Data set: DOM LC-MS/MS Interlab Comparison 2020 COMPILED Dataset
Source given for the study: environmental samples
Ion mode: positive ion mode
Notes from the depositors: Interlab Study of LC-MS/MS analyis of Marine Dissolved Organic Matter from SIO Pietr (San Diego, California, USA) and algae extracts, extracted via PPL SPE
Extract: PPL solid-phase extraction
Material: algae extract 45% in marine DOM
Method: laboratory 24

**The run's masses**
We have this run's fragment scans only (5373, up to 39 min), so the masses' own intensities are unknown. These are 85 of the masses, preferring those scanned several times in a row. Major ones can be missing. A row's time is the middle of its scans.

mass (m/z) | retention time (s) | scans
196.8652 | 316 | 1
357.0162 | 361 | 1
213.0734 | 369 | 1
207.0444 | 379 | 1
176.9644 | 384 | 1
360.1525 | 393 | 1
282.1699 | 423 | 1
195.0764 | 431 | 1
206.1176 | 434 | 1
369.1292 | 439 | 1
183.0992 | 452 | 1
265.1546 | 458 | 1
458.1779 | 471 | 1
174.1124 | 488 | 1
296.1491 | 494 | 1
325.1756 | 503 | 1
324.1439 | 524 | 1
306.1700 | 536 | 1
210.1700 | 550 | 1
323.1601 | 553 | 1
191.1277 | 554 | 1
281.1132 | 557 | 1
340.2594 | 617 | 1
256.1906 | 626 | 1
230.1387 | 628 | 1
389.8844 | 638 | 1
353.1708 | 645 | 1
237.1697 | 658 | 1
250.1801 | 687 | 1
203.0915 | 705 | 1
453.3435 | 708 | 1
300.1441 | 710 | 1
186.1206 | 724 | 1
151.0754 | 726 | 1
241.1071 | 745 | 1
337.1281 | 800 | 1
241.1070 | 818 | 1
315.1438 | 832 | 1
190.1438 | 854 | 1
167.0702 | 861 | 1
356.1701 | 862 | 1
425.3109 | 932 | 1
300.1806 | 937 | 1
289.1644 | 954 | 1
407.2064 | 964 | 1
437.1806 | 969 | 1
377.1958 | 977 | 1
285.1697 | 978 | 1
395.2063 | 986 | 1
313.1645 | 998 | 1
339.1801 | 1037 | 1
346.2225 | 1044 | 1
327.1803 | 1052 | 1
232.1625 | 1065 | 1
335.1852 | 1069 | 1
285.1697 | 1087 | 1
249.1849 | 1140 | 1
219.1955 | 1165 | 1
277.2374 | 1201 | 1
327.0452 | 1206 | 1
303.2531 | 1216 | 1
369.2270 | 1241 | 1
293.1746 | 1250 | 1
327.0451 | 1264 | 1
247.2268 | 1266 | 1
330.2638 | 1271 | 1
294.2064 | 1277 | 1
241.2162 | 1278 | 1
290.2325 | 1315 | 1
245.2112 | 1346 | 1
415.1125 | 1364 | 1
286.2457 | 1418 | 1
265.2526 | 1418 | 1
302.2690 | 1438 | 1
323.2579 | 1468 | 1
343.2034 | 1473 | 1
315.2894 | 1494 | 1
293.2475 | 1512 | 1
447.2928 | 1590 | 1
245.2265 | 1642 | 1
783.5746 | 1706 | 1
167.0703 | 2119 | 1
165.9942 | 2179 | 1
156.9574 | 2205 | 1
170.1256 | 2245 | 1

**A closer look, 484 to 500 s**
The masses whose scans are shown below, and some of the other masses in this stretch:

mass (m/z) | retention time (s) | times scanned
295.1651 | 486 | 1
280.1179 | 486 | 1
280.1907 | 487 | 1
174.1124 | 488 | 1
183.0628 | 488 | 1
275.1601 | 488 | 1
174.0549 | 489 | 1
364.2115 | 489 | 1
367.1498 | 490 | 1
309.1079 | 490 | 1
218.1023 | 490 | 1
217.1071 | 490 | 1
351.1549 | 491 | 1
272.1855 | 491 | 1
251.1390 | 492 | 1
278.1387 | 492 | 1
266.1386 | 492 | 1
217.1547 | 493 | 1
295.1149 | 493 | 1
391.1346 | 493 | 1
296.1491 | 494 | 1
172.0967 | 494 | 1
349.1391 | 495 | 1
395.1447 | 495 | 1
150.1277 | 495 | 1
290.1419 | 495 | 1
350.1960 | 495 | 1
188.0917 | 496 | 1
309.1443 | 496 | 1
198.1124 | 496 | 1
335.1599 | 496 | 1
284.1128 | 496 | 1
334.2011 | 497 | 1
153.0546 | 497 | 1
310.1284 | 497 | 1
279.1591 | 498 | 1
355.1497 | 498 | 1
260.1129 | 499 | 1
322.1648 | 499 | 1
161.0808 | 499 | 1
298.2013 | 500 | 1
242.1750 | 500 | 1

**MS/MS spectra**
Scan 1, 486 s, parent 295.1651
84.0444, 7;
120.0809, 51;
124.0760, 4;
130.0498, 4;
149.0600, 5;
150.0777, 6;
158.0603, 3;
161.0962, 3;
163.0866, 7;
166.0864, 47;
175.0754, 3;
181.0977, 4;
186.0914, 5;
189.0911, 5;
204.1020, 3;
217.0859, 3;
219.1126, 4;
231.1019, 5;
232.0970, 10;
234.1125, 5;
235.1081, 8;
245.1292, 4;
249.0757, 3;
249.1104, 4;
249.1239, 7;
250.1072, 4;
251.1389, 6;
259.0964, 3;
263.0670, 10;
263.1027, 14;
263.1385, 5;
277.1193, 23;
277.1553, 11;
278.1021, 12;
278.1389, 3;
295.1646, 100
Ion formula probably C15H23N2O4+. Confidence 0.70. Likely class: Carboxylic acids and derivatives.
Assigned peaks:
84.0444 = C4H6NO+
120.0809 = C8H10N+
124.0760 = C7H10NO+
130.0498 = C5H8NO3+
149.0600 = C9H9O2+
158.0603 = C10H8NO+
161.0962 = C11H13O+
163.0866 = C9H11N2O+
166.0864 = C9H12NO2+
175.0754 = C11H11O2+
181.0977 = C9H13N2O2+
186.0914 = C12H12NO+
189.0911 = C12H13O2+
204.1020 = C12H14NO2+ loss of C3H9NO2
217.0859 = C13H13O3+
219.1126 = C12H15N2O2+ loss of C3H8O2
231.1019 = C14H15O3+
232.0970 = C13H14NO3+
234.1125 = C13H16NO3+ loss of C2H7NO
235.1081 = C12H15N2O3+ loss of C3H8O
245.1292 = C14H17N2O2+
249.1239 = C13H17N2O3+ loss of C2H6O
250.1072 = C13H16NO4+ loss of C2H7N
251.1389 = C13H19N2O3+ loss of C2H4O
263.1385 = C14H19N2O3+ loss of CH4O
277.1553 = C15H21N2O3+ loss of H2O
278.1389 = C15H20NO4+ loss of NH3
295.1646 = C15H23N2O4+ precursor

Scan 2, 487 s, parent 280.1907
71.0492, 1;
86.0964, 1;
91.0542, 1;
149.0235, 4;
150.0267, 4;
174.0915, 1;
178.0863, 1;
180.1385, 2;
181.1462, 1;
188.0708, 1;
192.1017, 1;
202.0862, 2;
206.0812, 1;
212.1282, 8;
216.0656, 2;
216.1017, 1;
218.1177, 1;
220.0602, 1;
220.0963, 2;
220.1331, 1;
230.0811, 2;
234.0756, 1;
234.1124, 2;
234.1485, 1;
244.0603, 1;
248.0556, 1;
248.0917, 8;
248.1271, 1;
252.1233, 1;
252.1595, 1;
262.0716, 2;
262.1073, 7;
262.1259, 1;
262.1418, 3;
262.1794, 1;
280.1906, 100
Ion formula probably C16H26NO3+.

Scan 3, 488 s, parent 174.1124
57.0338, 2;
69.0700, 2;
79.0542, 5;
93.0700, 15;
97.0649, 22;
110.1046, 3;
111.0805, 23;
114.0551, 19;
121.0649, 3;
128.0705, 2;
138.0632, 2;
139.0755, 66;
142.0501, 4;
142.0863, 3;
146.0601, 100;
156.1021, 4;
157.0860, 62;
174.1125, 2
C8H16NO3+; most likely C8H12O3 as [M+NH4]+. No structure assigned. Confidence 0.93.
Assigned peaks:
79.0542 = C6H7+
93.0700 = C7H9+
97.0649 = C6H9O+ loss of C2H7NO2
111.0805 = C7H11O+ loss of CH5NO2
139.0755 = C8H11O2+ loss of H2O + NH3
156.1021 = C8H14NO2+ loss of H2O
157.0860 = C8H13O3+ loss of NH3
174.1125 = C8H16NO3+ precursor

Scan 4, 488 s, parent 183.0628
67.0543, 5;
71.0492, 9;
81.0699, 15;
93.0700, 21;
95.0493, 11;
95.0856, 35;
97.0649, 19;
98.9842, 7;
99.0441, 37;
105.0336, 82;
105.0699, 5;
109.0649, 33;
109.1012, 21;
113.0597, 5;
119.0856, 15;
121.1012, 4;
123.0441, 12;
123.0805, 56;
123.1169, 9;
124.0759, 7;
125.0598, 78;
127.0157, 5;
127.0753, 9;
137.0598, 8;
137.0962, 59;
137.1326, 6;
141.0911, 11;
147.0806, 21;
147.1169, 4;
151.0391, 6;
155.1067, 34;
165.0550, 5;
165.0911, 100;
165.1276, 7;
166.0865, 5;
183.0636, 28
Ion formula probably C7H12NaO4+. Another ion of the same compound would help confirm this. Confidence 0.77.
Assigned peaks:
67.0543 = C5H7+
71.0492 = C4H7O+
81.0699 = C6H9+
95.0493 = C6H7O+
97.0649 = C6H9O+ loss of CH3NaO3
99.0441 = C5H7O2+ loss of C2H5NaO2
105.0336 = C7H5O+
109.0649 = C7H9O+
113.0597 = C6H9O2+ loss of CH3NaO2
123.0441 = C7H7O2+
125.0598 = C7H9O2+
183.0636 = C7H12NaO4+ precursor

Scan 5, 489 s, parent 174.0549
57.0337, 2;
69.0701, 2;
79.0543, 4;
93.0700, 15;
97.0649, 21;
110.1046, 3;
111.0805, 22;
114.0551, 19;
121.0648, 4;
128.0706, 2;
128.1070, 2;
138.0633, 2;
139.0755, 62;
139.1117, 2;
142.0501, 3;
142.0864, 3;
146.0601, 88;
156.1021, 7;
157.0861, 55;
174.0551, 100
[M+H]+ of C10H7NO2; a weak lead is 2-quinolinecarboxylic acid, O=C(O)c1ccc2ccccc2n1 or something close to it.

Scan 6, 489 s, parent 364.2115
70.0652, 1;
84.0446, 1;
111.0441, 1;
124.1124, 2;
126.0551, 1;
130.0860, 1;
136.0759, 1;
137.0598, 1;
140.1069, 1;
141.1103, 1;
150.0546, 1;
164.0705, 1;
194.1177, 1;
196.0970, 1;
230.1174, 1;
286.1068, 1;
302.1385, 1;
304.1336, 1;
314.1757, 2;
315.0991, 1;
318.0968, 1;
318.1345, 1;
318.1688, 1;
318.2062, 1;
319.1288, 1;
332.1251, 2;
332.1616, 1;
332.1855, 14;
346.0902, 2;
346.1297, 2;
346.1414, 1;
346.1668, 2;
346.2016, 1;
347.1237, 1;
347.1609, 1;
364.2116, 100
Ion formula probably C20H30NO5+. Confidence 0.61.
Assigned peaks:
70.0652 = C4H8N+
84.0446 = C4H6NO+
111.0441 = C6H7O2+
124.1124 = C8H14N+
130.0860 = C6H12NO2+
136.0759 = C8H10NO+
140.1069 = C8H14NO+
150.0546 = C8H8NO2+
164.0705 = C9H10NO2+
194.1177 = C11H16NO2+
196.0970 = C10H14NO3+
230.1174 = C14H16NO2+
302.1385 = C17H20NO4+
314.1757 = C19H24NO3+
332.1855 = C19H26NO4+ loss of CH4O
346.2016 = C20H28NO4+ loss of H2O
364.2116 = C20H30NO5+ precursor

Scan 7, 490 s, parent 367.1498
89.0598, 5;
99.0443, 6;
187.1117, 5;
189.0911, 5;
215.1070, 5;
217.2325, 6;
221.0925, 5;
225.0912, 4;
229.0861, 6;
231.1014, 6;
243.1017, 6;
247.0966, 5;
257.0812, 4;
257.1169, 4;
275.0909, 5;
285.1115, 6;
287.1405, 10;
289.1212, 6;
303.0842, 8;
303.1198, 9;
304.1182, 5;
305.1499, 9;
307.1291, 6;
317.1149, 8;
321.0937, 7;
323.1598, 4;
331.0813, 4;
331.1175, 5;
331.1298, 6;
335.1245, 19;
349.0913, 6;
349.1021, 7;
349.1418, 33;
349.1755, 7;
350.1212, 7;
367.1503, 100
Ion formula probably C17H23N2O7+. Another ion of the same compound would help confirm this. Confidence 0.67.
Assigned peaks:
89.0598 = C4H9O2+
99.0443 = C5H7O2+
187.1117 = C13H15O+
189.0911 = C12H13O2+
215.1070 = C14H15O2+
221.0925 = C11H13N2O3+
225.0912 = C15H13O2+
229.0861 = C14H13O3+
231.1014 = C14H15O3+
243.1017 = C15H15O3+
247.0966 = C14H15O4+
257.0812 = C15H13O4+
257.1169 = C16H17O3+
275.0909 = C15H15O5+ loss of C2H8N2O2
303.1198 = C12H19N2O7+ loss of C5H4
304.1182 = C16H18NO5+ loss of CH5NO2
305.1499 = C16H21N2O4+ loss of CH2O3
307.1291 = C15H19N2O5+ loss of C2H4O2
323.1598 = C16H23N2O5+ loss of CO2
331.1298 = C17H19N2O5+ loss of 2 H2O
335.1245 = C16H19N2O6+ loss of CH4O
367.1503 = C17H23N2O7+ precursor

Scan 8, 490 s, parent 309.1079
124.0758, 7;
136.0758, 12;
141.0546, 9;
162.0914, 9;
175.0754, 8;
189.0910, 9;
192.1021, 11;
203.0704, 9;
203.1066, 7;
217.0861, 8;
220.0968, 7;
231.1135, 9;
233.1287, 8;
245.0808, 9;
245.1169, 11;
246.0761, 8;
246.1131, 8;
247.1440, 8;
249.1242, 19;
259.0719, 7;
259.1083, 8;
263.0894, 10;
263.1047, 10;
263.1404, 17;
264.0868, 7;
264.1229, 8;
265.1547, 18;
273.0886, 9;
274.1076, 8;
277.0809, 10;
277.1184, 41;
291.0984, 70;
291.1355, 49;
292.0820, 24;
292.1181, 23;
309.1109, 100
Ion formula probably C14H17N2O6+. The call may need more than this one scan.

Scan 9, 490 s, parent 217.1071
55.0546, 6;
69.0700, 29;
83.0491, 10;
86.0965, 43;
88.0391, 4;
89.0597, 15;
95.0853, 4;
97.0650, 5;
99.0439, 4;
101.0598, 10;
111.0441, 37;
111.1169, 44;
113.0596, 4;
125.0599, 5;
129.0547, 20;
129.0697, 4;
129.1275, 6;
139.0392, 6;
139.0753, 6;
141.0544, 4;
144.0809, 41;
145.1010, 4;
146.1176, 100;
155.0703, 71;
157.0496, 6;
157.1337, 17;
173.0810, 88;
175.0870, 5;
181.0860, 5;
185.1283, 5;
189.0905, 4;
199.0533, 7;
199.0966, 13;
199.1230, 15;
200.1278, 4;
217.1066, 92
Losses from the precursor: H2O to 199.0966. Low-mass fragments fit 173.0810 C8H13O4+, 157.0496 C7H9O4+, 155.0703 C8H11O3+, 144.0809 C10H10N+, 139.0753 C8H11O2+, 129.1275 C8H17O+, 129.0547 C6H9O3+, 111.1169 C8H15+, 111.0441 C6H7O2+, 101.0598 C5H9O2+, 89.0597 C4H9O2+, 86.0965 C5H12N+, 83.0491 C5H7O+, 69.0700 C5H9+, 55.0546 C4H7+. Often a marker: 89.0597 (polyethylene glycol unit), 86.0965 (leucine or isoleucine immonium); isomers are possible. Formula: undetermined. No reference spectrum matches.

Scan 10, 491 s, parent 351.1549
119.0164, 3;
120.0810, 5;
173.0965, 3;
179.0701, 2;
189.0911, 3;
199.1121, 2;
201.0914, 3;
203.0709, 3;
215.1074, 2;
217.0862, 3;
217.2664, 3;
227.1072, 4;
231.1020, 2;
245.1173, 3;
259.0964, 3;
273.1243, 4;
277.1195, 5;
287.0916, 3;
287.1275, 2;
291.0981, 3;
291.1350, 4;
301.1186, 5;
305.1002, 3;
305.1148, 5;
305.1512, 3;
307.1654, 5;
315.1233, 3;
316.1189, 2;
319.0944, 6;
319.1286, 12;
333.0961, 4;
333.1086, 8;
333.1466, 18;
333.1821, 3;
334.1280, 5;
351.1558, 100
Ion formula C17H23N2O6+; adduct and structure open. Confidence 1.00.
Assigned peaks:
120.0810 = C8H10N+
173.0965 = C12H13O+
179.0701 = C10H11O3+
189.0911 = C12H13O2+
199.1121 = C14H15O+
201.0914 = C13H13O2+
203.0709 = C12H11O3+
215.1074 = C14H15O2+
217.0862 = C13H13O3+
227.1072 = C15H15O2+
231.1020 = C14H15O3+
245.1173 = C15H17O3+
259.0964 = C15H15O4+ loss of C2H8N2O2
273.1243 = C15H17N2O3+ loss of C2H6O3
287.0916 = C16H15O5+
291.0981 = C14H15N2O5+ loss of C3H8O
291.1350 = C15H19N2O4+ loss of C2H4O2
301.1186 = C16H17N2O4+
307.1654 = C16H23N2O4+ loss of CO2
316.1189 = C17H18NO5+ loss of H2O + NH3
319.1286 = C16H19N2O5+ loss of CH4O
334.1280 = C17H20NO6+ loss of NH3
351.1558 = C17H23N2O6+ precursor

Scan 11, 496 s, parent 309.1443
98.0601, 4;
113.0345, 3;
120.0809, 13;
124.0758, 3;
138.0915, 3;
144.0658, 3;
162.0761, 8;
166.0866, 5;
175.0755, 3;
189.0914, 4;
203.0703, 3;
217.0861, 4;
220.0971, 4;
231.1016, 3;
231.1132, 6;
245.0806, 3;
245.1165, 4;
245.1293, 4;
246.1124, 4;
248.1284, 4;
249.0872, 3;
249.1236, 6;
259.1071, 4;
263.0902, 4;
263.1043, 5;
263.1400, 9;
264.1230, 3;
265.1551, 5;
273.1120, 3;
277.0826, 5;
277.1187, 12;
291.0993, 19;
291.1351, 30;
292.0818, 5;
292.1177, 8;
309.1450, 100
Ion formula probably C15H21N2O5+. This scan alone may not settle the call. Confidence 0.87.
Assigned peaks:
98.0601 = C5H8NO+
113.0345 = C4H5N2O2+
120.0809 = C8H10N+
124.0758 = C7H10NO+
138.0915 = C8H12NO+
144.0658 = C6H10NO3+
162.0761 = C6H12NO4+
166.0866 = C9H12NO2+
175.0755 = C11H11O2+
189.0914 = C12H13O2+
203.0703 = C12H11O3+
217.0861 = C13H13O3+ loss of C2H8N2O2
220.0971 = C12H14NO3+ loss of C3H7NO2
231.1016 = C14H15O3+ loss of CH6N2O2
231.1132 = C13H15N2O2+ loss of C2H6O3
245.0806 = C14H13O4+
245.1293 = C14H17N2O2+ loss of CH2O2 + H2O
246.1124 = C14H16NO3+ loss of CH5NO2
248.1284 = C14H18NO3+ loss of CH3NO2
249.0872 = C12H13N2O4+ loss of C3H8O
249.1236 = C13H17N2O3+ loss of C2H4O2
259.1071 = C14H15N2O3+
263.1400 = C14H19N2O3+ loss of CH2O2
264.1230 = C14H18NO4+ loss of CH3NO
265.1551 = C14H21N2O3+ loss of CO2
277.1187 = C14H17N2O4+ loss of CH4O
291.1351 = C15H19N2O4+ loss of H2O
292.1177 = C15H18NO5+ loss of NH3
309.1450 = C15H21N2O5+ precursor

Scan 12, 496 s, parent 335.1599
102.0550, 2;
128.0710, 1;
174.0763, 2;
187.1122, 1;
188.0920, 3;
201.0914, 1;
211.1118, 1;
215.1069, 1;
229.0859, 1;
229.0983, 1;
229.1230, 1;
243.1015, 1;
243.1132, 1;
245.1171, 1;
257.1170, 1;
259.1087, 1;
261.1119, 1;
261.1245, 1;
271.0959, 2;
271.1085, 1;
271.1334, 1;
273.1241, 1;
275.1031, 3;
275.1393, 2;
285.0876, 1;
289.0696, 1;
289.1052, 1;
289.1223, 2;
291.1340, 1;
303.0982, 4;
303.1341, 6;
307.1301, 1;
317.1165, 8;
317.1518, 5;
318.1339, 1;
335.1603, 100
Ion formula C17H23N2O5+; adduct and structure open. Confidence 0.97.
Assigned peaks:
102.0550 = C4H8NO2+
128.0710 = C6H10NO2+
174.0763 = C7H12NO4+
187.1122 = C13H15O+
188.0920 = C8H14NO4+
201.0914 = C13H13O2+
211.1118 = C15H15O+
215.1069 = C14H15O2+
229.0859 = C14H13O3+
229.0983 = C13H13N2O2+
229.1230 = C15H17O2+
243.1015 = C15H15O3+ loss of C2H8N2O2
243.1132 = C14H15N2O2+ loss of C3H8O3
245.1171 = C15H17O3+ loss of C2H6N2O2
257.1170 = C16H17O3+ loss of CH6N2O2
259.1087 = C14H15N2O3+ loss of C3H8O2
261.1119 = C15H17O4+ loss of C2H6N2O
261.1245 = C14H17N2O3+ loss of C3H6O2
271.0959 = C16H15O4+
271.1085 = C15H15N2O3+
273.1241 = C15H17N2O3+ loss of C2H6O2
275.1031 = C14H15N2O4+ loss of C3H8O
275.1393 = C15H19N2O3+ loss of C2H4O2
291.1340 = C15H19N2O4+ loss of C2H4O
303.1341 = C16H19N2O4+ loss of CH4O
307.1301 = C15H19N2O5+ loss of C2H4
318.1339 = C17H20NO5+ loss of NH3
335.1603 = C17H23N2O5+ precursor

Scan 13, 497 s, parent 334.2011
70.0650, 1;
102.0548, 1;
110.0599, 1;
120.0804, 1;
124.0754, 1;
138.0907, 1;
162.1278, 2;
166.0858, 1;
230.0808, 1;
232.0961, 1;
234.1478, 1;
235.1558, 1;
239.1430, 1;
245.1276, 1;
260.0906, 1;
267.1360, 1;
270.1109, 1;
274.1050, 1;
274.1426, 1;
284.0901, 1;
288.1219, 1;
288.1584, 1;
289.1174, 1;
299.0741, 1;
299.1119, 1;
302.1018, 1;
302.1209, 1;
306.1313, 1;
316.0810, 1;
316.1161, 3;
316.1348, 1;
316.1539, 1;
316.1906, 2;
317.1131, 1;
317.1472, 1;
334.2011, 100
Ion formula probably C19H28NO4+. This scan alone may not settle the call.

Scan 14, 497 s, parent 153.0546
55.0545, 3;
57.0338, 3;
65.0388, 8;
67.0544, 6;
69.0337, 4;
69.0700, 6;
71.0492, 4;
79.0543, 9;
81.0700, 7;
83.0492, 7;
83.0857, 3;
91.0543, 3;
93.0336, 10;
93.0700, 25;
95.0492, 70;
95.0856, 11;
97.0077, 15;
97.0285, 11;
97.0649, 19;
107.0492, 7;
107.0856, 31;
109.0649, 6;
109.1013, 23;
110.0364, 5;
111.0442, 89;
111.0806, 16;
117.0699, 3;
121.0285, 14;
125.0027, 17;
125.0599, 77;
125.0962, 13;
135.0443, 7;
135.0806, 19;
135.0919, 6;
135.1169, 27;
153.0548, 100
C8H9O3+; most likely C8H8O3 as [M+H]+. No structure assigned. Confidence 0.73.
Assigned peaks:
65.0388 = C5H5+ loss of C3H4O3
67.0544 = C5H7+ loss of C3H2O3
69.0337 = C4H5O+ loss of C4H4O2
69.0700 = C5H9+ loss of C3O3
71.0492 = C4H7O+ loss of C4H2O2
79.0543 = C6H7+ loss of C2H2O3
81.0700 = C6H9+ loss of C2O3
83.0492 = C5H7O+ loss of C3H2O2
93.0336 = C6H5O+ loss of C2H4O2
95.0492 = C6H7O+ loss of C2H2O2
97.0285 = C5H5O2+ loss of C3H4O
97.0649 = C6H9O+ loss of C2O2
107.0492 = C7H7O+ loss of CH2O2
109.0649 = C7H9O+ loss of CO2
111.0442 = C6H7O2+ loss of C2H2O
121.0285 = C7H5O2+ loss of CH4O
125.0599 = C7H9O2+ loss of CO
135.0443 = C8H7O2+ loss of H2O
153.0548 = C8H9O3+ precursor

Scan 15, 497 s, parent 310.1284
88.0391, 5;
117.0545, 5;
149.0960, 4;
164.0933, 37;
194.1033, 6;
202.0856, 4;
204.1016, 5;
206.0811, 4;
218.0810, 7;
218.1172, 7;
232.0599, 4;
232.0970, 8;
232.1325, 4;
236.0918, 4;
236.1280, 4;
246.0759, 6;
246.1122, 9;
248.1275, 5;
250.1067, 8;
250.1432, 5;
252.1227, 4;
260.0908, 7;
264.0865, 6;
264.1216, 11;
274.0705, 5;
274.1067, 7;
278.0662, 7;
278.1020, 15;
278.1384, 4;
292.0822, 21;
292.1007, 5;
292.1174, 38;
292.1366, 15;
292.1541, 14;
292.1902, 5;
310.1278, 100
C15H20NO6+; most likely C15H19NO6 as [M+H]+. No structure assigned. Confidence 0.84.
Assigned peaks:
88.0391 = C3H6NO2+
117.0545 = C5H9O3+
149.0960 = C10H13O+
194.1033 = C7H16NO5+
202.0856 = C12H12NO2+
204.1016 = C12H14NO2+
206.0811 = C11H12NO3+
218.0810 = C12H12NO3+ loss of C3H8O3
218.1172 = C13H16NO2+ loss of C2H4O4
232.0599 = C12H10NO4+
232.0970 = C13H14NO3+ loss of C2H6O3
232.1325 = C14H18NO2+ loss of CH2O4
236.0918 = C12H14NO4+ loss of C3H6O2
236.1280 = C13H18NO3+ loss of C2H2O3
246.0759 = C13H12NO4+
246.1122 = C14H16NO3+ loss of CH2O2 + H2O
248.1275 = C14H18NO3+ loss of CH2O3
250.1067 = C13H16NO4+ loss of C2H4O2
252.1227 = C13H18NO4+ loss of C2H2O2
264.0865 = C13H14NO5+ loss of C2H6O
274.1067 = C15H16NO4+ loss of 2 H2O
278.1020 = C14H16NO5+ loss of CH4O
292.1174 = C15H18NO5+ loss of H2O
310.1278 = C15H20NO6+ precursor

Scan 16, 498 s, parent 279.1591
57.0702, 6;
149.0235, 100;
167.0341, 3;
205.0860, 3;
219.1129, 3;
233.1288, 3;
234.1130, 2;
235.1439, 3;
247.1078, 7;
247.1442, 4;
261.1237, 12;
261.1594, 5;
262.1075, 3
[M+H]+ of C16H22O4; a weak lead is Dibutyl phthalate, CCCCOC(=O)c1ccccc1C(=O)OCCCC or something close to it. Confidence 0.56. Likely class: Benzene and substituted derivatives.
Assigned peaks:
57.0702 = C4H9+
149.0235 = C8H5O3+

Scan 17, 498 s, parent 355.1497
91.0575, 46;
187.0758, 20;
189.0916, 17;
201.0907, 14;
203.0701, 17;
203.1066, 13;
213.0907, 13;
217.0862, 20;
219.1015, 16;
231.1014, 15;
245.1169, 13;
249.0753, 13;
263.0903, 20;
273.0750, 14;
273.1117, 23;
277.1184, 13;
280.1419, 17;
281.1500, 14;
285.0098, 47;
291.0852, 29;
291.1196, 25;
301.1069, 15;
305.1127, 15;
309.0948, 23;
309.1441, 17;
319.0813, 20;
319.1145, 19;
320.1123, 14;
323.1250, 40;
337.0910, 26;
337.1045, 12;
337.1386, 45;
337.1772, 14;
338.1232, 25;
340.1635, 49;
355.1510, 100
Ion formula probably C16H23N2O7+. Another ion of the same compound would help confirm this.

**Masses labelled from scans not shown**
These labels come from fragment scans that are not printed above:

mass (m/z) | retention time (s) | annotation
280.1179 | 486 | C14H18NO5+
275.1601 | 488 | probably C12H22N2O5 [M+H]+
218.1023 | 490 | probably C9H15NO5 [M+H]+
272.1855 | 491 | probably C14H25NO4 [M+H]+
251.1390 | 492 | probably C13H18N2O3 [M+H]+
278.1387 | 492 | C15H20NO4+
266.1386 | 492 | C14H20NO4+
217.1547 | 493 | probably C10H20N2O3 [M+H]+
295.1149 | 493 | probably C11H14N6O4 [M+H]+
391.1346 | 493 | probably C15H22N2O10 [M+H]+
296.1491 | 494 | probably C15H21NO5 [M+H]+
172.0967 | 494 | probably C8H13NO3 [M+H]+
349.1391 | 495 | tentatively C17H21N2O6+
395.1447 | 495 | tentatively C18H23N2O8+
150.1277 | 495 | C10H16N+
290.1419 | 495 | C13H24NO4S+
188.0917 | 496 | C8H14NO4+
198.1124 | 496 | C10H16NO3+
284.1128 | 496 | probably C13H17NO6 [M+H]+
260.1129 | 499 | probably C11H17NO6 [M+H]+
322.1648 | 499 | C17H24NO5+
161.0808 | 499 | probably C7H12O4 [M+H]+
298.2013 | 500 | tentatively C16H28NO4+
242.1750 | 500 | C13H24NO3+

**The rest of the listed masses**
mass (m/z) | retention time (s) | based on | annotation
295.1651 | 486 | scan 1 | tentatively C15H23N2O4+
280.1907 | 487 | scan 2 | tentatively C16H26NO3+
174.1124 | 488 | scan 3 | probably C8H12O3 [M+NH4]+
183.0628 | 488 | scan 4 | tentatively C7H12NaO4+
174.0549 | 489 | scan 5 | tentatively 2-quinolinecarboxylic acid or an isomer, C10H7NO2 [M+H]+
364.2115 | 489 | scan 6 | tentatively C20H30NO5+
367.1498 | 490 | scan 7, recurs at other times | tentatively C17H23N2O7+ (perhaps background, or a peak's tail)
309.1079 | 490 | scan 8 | tentatively C14H17N2O6+
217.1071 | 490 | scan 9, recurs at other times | unknown (perhaps background, or a peak's tail)
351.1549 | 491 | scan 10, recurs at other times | C17H23N2O6+ (perhaps background, or a peak's tail)
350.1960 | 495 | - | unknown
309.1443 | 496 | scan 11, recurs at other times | tentatively C15H21N2O5+ (perhaps background, or a peak's tail)
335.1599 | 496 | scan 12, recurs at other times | C17H23N2O5+ (perhaps background, or a peak's tail)
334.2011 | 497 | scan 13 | tentatively C19H28NO4+
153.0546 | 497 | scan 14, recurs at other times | probably C8H8O3 [M+H]+ (perhaps background, or a peak's tail)
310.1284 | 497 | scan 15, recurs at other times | probably C15H19NO6 [M+H]+ (perhaps background, or a peak's tail)
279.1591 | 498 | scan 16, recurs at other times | tentatively Dibutyl phthalate or an isomer, C16H22O4 [M+H]+, usually a lab contaminant (perhaps background, or a peak's tail)
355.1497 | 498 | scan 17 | tentatively C16H23N2O7+